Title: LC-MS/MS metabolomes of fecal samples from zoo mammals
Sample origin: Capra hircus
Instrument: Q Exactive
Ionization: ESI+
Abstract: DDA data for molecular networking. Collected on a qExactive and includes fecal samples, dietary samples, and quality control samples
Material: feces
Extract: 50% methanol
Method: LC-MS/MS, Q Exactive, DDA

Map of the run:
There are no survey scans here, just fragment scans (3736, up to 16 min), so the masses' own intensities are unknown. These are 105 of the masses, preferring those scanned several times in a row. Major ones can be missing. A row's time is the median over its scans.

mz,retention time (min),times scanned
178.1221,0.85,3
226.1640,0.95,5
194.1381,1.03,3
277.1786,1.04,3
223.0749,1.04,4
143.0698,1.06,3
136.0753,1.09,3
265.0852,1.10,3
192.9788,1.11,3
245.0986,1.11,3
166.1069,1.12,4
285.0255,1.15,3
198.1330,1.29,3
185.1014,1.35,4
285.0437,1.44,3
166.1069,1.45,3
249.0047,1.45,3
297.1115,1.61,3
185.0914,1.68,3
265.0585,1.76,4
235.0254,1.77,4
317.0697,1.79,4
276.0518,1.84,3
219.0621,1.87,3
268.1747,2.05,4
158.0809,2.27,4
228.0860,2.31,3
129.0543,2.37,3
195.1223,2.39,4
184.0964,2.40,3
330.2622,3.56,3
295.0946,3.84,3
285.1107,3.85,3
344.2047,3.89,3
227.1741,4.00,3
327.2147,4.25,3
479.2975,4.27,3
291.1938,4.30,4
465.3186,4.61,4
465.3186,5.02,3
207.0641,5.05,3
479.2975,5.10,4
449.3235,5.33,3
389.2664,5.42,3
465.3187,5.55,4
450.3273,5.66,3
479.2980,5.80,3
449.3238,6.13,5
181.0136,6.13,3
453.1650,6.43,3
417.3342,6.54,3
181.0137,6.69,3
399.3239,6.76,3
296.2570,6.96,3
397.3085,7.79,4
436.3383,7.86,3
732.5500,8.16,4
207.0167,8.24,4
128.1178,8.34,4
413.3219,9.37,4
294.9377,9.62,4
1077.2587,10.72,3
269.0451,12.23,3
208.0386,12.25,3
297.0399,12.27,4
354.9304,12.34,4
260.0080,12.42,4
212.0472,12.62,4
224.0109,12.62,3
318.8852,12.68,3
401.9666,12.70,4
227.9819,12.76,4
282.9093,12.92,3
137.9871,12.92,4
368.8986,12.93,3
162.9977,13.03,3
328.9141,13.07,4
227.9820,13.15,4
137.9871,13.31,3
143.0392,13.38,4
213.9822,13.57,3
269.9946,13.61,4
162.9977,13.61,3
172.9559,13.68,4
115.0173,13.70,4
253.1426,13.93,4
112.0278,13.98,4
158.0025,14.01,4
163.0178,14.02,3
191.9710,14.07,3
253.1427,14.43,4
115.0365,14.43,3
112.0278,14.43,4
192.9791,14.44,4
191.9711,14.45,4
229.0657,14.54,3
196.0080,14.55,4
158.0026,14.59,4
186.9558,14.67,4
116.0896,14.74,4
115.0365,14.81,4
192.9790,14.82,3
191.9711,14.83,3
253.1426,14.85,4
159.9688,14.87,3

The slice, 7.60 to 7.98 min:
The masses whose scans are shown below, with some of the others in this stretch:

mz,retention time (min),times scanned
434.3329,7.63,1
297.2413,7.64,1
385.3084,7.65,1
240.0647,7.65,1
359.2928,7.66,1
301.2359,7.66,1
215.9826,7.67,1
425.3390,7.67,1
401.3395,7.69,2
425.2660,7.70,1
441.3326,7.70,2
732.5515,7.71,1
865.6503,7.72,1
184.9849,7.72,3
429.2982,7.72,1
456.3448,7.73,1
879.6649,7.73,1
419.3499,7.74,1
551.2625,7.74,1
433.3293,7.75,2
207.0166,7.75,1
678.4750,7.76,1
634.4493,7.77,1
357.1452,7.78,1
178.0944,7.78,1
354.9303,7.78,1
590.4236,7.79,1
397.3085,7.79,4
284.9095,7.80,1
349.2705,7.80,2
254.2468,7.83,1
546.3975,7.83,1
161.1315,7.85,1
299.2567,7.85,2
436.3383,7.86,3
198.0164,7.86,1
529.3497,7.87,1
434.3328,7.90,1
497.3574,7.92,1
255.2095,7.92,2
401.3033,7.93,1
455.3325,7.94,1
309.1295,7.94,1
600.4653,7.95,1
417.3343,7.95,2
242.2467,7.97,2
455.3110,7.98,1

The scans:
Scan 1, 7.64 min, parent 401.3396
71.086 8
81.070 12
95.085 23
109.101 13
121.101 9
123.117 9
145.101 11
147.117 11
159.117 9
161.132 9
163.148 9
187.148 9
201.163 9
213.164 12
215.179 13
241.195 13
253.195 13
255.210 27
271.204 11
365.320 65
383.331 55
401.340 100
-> The ion is C27H45O2+. Confidence 0.99. Likely class: Steroids and steroid derivatives.
Annotated peaks: 71.086 C5H11+; 81.070 C6H9+; 95.085 C7H11+; 109.101 C8H13+; 121.101 C9H13+; 123.117 C9H15+; 145.101 C11H13+; 147.117 C11H15+; 159.117 C12H15+; 161.132 C12H17+; 163.148 C12H19+; 187.148 C14H19+; 201.163 C15H21+; 213.164 C16H21+; 215.179 C16H23+; 241.195 C18H25+; 255.210 C19H27+; 271.204 C19H27O+; 365.320 C27H41+; 383.331 C27H43O+; 401.340 C27H45O2+ (precursor)

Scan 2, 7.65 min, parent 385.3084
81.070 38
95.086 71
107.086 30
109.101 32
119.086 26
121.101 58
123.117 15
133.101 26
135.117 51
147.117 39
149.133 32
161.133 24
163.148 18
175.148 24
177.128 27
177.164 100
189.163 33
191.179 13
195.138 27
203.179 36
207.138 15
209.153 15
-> The ion is C26H41O2+. Confidence 1.00.
Annotated peaks: 81.070 C6H9+; 95.086 C7H11+; 107.086 C8H11+; 109.101 C8H13+; 119.086 C9H11+; 121.101 C9H13+; 123.117 C9H15+; 133.101 C10H13+; 135.117 C10H15+; 147.117 C11H15+; 149.133 C11H17+; 161.133 C12H17+; 163.148 C12H19+; 175.148 C13H19+; 177.128 C12H17O+; 177.164 C13H21+; 189.163 C14H21+; 191.179 C14H23+; 195.138 C12H19O2+; 203.179 C15H23+; 207.138 C13H19O2+; 209.153 C13H21O2+

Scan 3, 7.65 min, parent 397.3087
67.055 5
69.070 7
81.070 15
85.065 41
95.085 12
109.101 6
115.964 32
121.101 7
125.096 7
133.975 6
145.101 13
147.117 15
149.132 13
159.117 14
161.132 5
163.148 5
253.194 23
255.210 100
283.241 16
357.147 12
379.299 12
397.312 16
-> The ion is C27H41O2+. Confidence 0.99.
Annotated peaks: 67.055 C5H7+; 69.070 C5H9+; 81.070 C6H9+; 85.065 C5H9O+; 95.085 C7H11+; 109.101 C8H13+; 121.101 C9H13+; 125.096 C8H13O+; 145.101 C11H13+; 147.117 C11H15+; 149.132 C11H17+; 159.117 C12H15+; 161.132 C12H17+; 163.148 C12H19+; 255.210 C19H27+; 283.241 C21H31+; 379.299 C27H39O+; 397.312 C27H41O2+ (precursor)

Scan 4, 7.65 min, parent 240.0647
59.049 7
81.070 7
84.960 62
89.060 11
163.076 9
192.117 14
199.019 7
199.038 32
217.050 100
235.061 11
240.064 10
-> Probably not a sample metabolite as such: calcium adduct ion, CaC8H14N3O3+. Confidence 0.84.

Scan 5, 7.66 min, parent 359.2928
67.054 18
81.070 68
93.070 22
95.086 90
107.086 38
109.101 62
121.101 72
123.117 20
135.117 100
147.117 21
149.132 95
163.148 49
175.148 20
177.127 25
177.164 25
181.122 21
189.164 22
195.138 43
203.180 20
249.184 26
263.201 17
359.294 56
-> [M+H-H2O]+, C24H40O3, CC(CCC(=O)O)C1CCC2C3CCC4CC(O)CCC4(C)C3CCC12C, Lithocholic acid [level 2]. (Lipids and lipid-like molecules / Steroids and steroid derivatives).
Annotated peaks: 67.054 C5H7+; 81.070 C6H9+; 93.070 C7H9+; 95.086 C7H11+; 107.086 C8H11+; 109.101 C8H13+; 121.101 C9H13+; 123.117 C9H15+; 135.117 C10H15+; 147.117 C11H15+; 149.132 C11H17+; 163.148 C12H19+; 175.148 C13H19+; 177.127 C12H17O+; 177.164 C13H21+; 181.122 C11H17O2+; 189.164 C14H21+; 195.138 C12H19O2+; 203.180 C15H23+; 249.184 C16H25O2+; 263.201 C17H27O2+; 359.294 C24H39O2+ (precursor)

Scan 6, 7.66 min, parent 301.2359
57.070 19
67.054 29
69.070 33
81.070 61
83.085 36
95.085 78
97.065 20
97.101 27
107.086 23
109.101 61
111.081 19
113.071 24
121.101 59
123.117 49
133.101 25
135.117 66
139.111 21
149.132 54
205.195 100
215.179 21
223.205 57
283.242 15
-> C17H33O4+; most likely C17H32O4 as [M+H]+. No structure assigned. Confidence 0.93.
Annotated peaks: 57.070 C4H9+; 67.054 C5H7+; 69.070 C5H9+; 81.070 C6H9+; 83.085 C6H11+; 95.085 C7H11+; 97.065 C6H9O+; 97.101 C7H13+; 107.086 C8H11+; 109.101 C8H13+; 111.081 C7H11O+; 121.101 C9H13+; 123.117 C9H15+; 133.101 C10H13+; 135.117 C10H15+; 139.111 C9H15O+; 149.132 C11H17+; 205.195 C15H25+; 215.179 C16H23+; 223.205 C15H27O+

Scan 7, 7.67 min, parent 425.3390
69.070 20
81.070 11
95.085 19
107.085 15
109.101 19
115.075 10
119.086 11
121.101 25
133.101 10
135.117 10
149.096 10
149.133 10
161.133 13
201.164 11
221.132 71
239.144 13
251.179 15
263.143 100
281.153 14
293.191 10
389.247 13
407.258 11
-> Ion formula probably C29H45O2+. Confidence 0.84.
Annotated peaks: 69.070 C5H9+; 81.070 C6H9+; 95.085 C7H11+; 107.085 C8H11+; 109.101 C8H13+; 115.075 C6H11O2+; 119.086 C9H11+; 121.101 C9H13+; 133.101 C10H13+; 135.117 C10H15+; 149.096 C10H13O+; 149.133 C11H17+; 161.133 C12H17+; 201.164 C15H21+; 221.132 C17H17+; 239.144 C17H19O+; 251.179 C19H23+

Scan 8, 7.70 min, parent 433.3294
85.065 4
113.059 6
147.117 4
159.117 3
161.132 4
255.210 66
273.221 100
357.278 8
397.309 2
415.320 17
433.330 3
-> The ion is C27H45O4+. Confidence 1.00.
Annotated peaks: 113.059 C6H9O2+; 161.132 C12H17+; 255.210 C19H27+; 273.221 C19H29O+; 357.278 C24H37O2+; 415.320 C27H43O3+; 433.330 C27H45O4+ (precursor)

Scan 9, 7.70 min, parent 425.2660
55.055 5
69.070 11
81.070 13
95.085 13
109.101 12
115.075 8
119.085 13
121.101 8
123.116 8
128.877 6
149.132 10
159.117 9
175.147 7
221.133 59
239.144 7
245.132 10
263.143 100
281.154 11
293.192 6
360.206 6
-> The ion is C27H37O4+. Confidence 0.99.
Annotated peaks: 55.055 C4H7+; 69.070 C5H9+; 81.070 C6H9+; 95.085 C7H11+; 109.101 C8H13+; 115.075 C6H11O2+; 119.085 C9H11+; 121.101 C9H13+; 123.116 C9H15+; 149.132 C11H17+; 159.117 C12H15+; 175.147 C13H19+; 221.133 C17H17+; 239.144 C17H19O+; 263.143 C19H19O+; 281.154 C19H21O2+

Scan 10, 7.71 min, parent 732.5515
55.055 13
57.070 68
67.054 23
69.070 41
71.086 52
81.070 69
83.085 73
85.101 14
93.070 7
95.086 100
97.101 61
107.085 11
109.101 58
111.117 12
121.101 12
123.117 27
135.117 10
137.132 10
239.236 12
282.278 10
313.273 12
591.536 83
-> The ion is C40H79NO8P+. Confidence 0.99.
Annotated peaks: 55.055 C4H7+; 57.070 C4H9+; 67.054 C5H7+; 69.070 C5H9+; 71.086 C5H11+; 81.070 C6H9+; 83.085 C6H11+; 85.101 C6H13+; 93.070 C7H9+; 95.086 C7H11+; 97.101 C7H13+; 107.085 C8H11+; 109.101 C8H13+; 111.117 C8H15+; 121.101 C9H13+; 123.117 C9H15+; 135.117 C10H15+; 137.132 C10H17+; 239.236 C16H31O+; 282.278 C18H36NO+; 313.273 C19H37O3+; 591.536 C38H71O4+

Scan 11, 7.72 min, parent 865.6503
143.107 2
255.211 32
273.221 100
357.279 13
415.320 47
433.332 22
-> The ion is C54H89O8+. Confidence 0.91.
Annotated peaks: 255.211 C19H27+; 273.221 C19H29O+; 357.279 C24H37O2+; 415.320 C27H43O3+; 433.332 C27H45O4+

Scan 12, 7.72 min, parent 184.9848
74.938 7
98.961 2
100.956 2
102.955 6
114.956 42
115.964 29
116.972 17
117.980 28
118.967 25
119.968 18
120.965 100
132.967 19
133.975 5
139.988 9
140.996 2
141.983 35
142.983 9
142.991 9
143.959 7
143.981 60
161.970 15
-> Likely inorganic or metal-containing ion. Confidence 0.80.

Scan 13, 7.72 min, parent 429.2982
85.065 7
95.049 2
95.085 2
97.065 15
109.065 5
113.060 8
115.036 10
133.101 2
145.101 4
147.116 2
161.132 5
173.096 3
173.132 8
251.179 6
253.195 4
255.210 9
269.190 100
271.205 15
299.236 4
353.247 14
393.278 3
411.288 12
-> The ion is C27H41O4+. Confidence 1.00.
Annotated peaks: 85.065 C5H9O+; 97.065 C6H9O+; 109.065 C7H9O+; 113.060 C6H9O2+; 145.101 C11H13+; 161.132 C12H17+; 173.132 C13H17+; 251.179 C19H23+; 253.195 C19H25+; 255.210 C19H27+; 269.190 C19H25O+; 271.205 C19H27O+; 353.247 C24H33O2+; 411.288 C27H39O3+

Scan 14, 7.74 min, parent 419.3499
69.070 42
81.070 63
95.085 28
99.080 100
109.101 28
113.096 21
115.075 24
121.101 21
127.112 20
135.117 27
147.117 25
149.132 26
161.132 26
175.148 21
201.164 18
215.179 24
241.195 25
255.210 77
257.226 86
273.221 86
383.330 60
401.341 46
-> The ion is C27H47O3+. Confidence 1.00.
Annotated peaks: 69.070 C5H9+; 81.070 C6H9+; 95.085 C7H11+; 99.080 C6H11O+; 109.101 C8H13+; 113.096 C7H13O+; 115.075 C6H11O2+; 121.101 C9H13+; 127.112 C8H15O+; 135.117 C10H15+; 147.117 C11H15+; 149.132 C11H17+; 161.132 C12H17+; 175.148 C13H19+; 201.164 C15H21+; 215.179 C16H23+; 257.226 C19H29+; 273.221 C19H29O+; 383.330 C27H43O+; 401.341 C27H45O2+

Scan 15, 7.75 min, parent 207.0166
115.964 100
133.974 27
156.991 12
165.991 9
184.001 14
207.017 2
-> Likely inorganic or metal-containing ion. Confidence 0.80.

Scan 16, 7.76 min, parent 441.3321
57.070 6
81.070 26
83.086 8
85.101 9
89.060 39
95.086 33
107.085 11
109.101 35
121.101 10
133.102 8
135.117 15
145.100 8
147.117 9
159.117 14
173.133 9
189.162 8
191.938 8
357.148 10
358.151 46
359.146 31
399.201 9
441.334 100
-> Ion formula probably C29H45O3+. A better scan would help confirm this. Confidence 0.72.
Annotated peaks: 57.070 C4H9+; 81.070 C6H9+; 83.086 C6H11+; 85.101 C6H13+; 95.086 C7H11+; 107.085 C8H11+; 109.101 C8H13+; 121.101 C9H13+; 133.102 C10H13+; 135.117 C10H15+; 145.100 C11H13+; 147.117 C11H15+; 159.117 C12H15+; 441.334 C29H45O3+ (precursor)

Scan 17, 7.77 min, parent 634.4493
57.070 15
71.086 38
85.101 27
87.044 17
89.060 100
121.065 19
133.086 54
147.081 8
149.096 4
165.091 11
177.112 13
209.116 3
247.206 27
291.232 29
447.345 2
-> [M+NH4]+ of Nonoxynol-9 (C33H60O10); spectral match. CCCCCCCCCc1ccc(OCCOCCOCCOCCOCCOCCOCCOCCOCCO)cc1. Class: Benzenoids > Phenol ethers.
Annotated peaks: 57.070 C4H9+ (piece *CCCC); 71.086 C5H11+ (piece *CCCCC); 85.101 C6H13+ (piece *CCCCCC); 87.044 C4H7O2+; 89.060 C4H9O2+ (piece *CCOCCO); 121.065 C8H9O+; 133.086 C6H13O3+ (piece *CCOCCOCCO); 147.081 C10H11O+; 149.096 C10H13O+; 165.091 C10H13O2+; 177.112 C8H17O4+ (piece *CCOCCOCCOCCO); 247.206 C17H27O+ (piece *CCOc1ccc(CCCCCCCCC)cc1); 291.232 C19H31O2+ (piece *CCOCCOc1ccc(CCCCCCCCC)cc1)

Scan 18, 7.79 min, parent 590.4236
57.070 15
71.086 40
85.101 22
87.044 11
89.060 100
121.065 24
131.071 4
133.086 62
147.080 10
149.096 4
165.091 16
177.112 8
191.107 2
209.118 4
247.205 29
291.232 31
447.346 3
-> C31H60NO9+; most likely C31H56O9 as [M+NH4]+. No structure assigned. Confidence 0.98. Likely class: Phenol ethers.
Possible structures for C31H56O9 [M+NH4]+ (probability): CCCCCCCCCc1ccc(OCCOCCOCCOCCOCCOCCOCCOCCO)cc1: 0.42; CCCCCCC(C)(C)c1ccc(OCCOCCOCCOCCOCCOCCOCCOCCO)cc1: 0.07; CCC(C)CCC(CC)c1ccc(OCCOCCOCCOCCOCCOCCOCCOCCO)cc1: 0.03; something else: 0.48
Annotated peaks: 57.070 C4H9+; 71.086 C5H11+; 85.101 C6H13+; 87.044 C4H7O2+; 121.065 C8H9O+; 147.080 C10H11O+; 149.096 C10H13O+; 165.091 C10H13O2+; 209.118 C12H17O3+; 247.205 C17H27O+; 291.232 C19H31O2+

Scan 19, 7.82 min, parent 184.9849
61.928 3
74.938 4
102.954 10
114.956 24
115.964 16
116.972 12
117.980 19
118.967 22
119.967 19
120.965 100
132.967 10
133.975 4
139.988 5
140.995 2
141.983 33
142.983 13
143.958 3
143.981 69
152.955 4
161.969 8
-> Likely inorganic or metal-containing ion. Confidence 0.80.

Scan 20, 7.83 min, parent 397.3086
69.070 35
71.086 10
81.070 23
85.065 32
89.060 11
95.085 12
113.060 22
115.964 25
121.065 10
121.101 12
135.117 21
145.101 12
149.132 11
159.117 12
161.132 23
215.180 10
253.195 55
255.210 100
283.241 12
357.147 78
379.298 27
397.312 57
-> The ion is C27H41O2+. A better scan would help confirm this. Confidence 0.96.
Possible structures (probability): diosgenin, CC1CCC2(OC1)OC1CC3C4CC=C5CC(O)CCC5(C)C4CCC3(C)C1C2C as [M+H-H2O]+: 0.24; CC1CCC2(OC1)OC1CC3C4CC(O)C5CC=CCC5(C)C4CCC3(C)C1C2C as [M+H-H2O]+: 0.05; Rockogenin, CC1CCC2(OC1)OC1CC3C4CCC5CC(O)CCC5(C)C4CC(O)C3(C)C1C2C as [M+H-2H2O]+: 0.03; something else: 0.68
Annotated peaks: 69.070 C5H9+; 71.086 C5H11+; 81.070 C6H9+; 85.065 C5H9O+; 95.085 C7H11+; 113.060 C6H9O2+; 121.065 C8H9O+; 121.101 C9H13+; 135.117 C10H15+; 145.101 C11H13+; 149.132 C11H17+; 159.117 C12H15+; 161.132 C12H17+; 215.180 C16H23+; 253.195 C19H25+; 255.210 C19H27+; 283.241 C21H31+; 379.298 C27H39O+; 397.312 C27H41O2+ (precursor)

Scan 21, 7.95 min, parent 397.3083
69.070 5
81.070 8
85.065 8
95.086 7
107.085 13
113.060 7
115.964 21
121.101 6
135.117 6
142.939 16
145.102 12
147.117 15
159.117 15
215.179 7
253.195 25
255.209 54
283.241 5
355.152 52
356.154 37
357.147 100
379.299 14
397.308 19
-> The ion is C27H41O2+. A better scan would help confirm this. Much of the strong signal is not assigned to this ion.

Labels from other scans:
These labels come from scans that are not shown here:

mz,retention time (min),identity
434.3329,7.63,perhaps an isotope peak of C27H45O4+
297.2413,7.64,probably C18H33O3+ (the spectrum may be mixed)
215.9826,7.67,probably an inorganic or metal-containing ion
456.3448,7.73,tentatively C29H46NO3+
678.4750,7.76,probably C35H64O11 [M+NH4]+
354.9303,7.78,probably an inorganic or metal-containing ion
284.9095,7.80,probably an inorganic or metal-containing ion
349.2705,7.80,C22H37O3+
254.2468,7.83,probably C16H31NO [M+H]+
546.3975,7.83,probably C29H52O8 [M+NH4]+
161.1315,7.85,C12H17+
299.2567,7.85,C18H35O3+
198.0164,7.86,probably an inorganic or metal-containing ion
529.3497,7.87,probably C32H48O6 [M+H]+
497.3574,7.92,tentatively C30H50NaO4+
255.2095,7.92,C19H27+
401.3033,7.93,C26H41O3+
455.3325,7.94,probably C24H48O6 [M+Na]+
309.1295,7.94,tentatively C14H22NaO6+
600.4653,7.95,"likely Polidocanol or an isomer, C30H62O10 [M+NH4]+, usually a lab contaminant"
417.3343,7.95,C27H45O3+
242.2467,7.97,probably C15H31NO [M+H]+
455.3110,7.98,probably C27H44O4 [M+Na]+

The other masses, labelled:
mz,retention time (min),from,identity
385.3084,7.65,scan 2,C26H41O2+
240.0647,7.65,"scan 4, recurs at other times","probably a calcium adduct ion (perhaps background, or a peak's tail)"
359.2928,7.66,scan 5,"putatively Lithocholic acid, C24H40O3 [M+H-H2O]+"
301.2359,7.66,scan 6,probably C17H32O4 [M+H]+
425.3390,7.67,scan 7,tentatively C29H45O2+
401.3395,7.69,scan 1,C27H45O2+
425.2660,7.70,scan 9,C27H37O4+
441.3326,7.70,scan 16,tentatively C29H45O3+
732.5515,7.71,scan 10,C40H79NO8P+
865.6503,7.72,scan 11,C54H89O8+
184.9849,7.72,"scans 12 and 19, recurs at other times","probably an inorganic or metal-containing ion (perhaps background, or a peak's tail)"
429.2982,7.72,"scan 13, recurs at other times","C27H41O4+ (perhaps background, or a peak's tail)"
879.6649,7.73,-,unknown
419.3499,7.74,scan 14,C27H47O3+
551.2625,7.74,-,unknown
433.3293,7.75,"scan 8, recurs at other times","C27H45O4+ (perhaps background, or a peak's tail)"
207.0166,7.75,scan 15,probably an inorganic or metal-containing ion
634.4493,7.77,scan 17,"putatively Nonoxynol-9, C33H60O10 [M+NH4]+, usually a lab contaminant"
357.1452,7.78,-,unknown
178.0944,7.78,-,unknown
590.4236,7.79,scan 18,probably C31H56O9 [M+NH4]+
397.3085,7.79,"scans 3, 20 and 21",C27H41O2+
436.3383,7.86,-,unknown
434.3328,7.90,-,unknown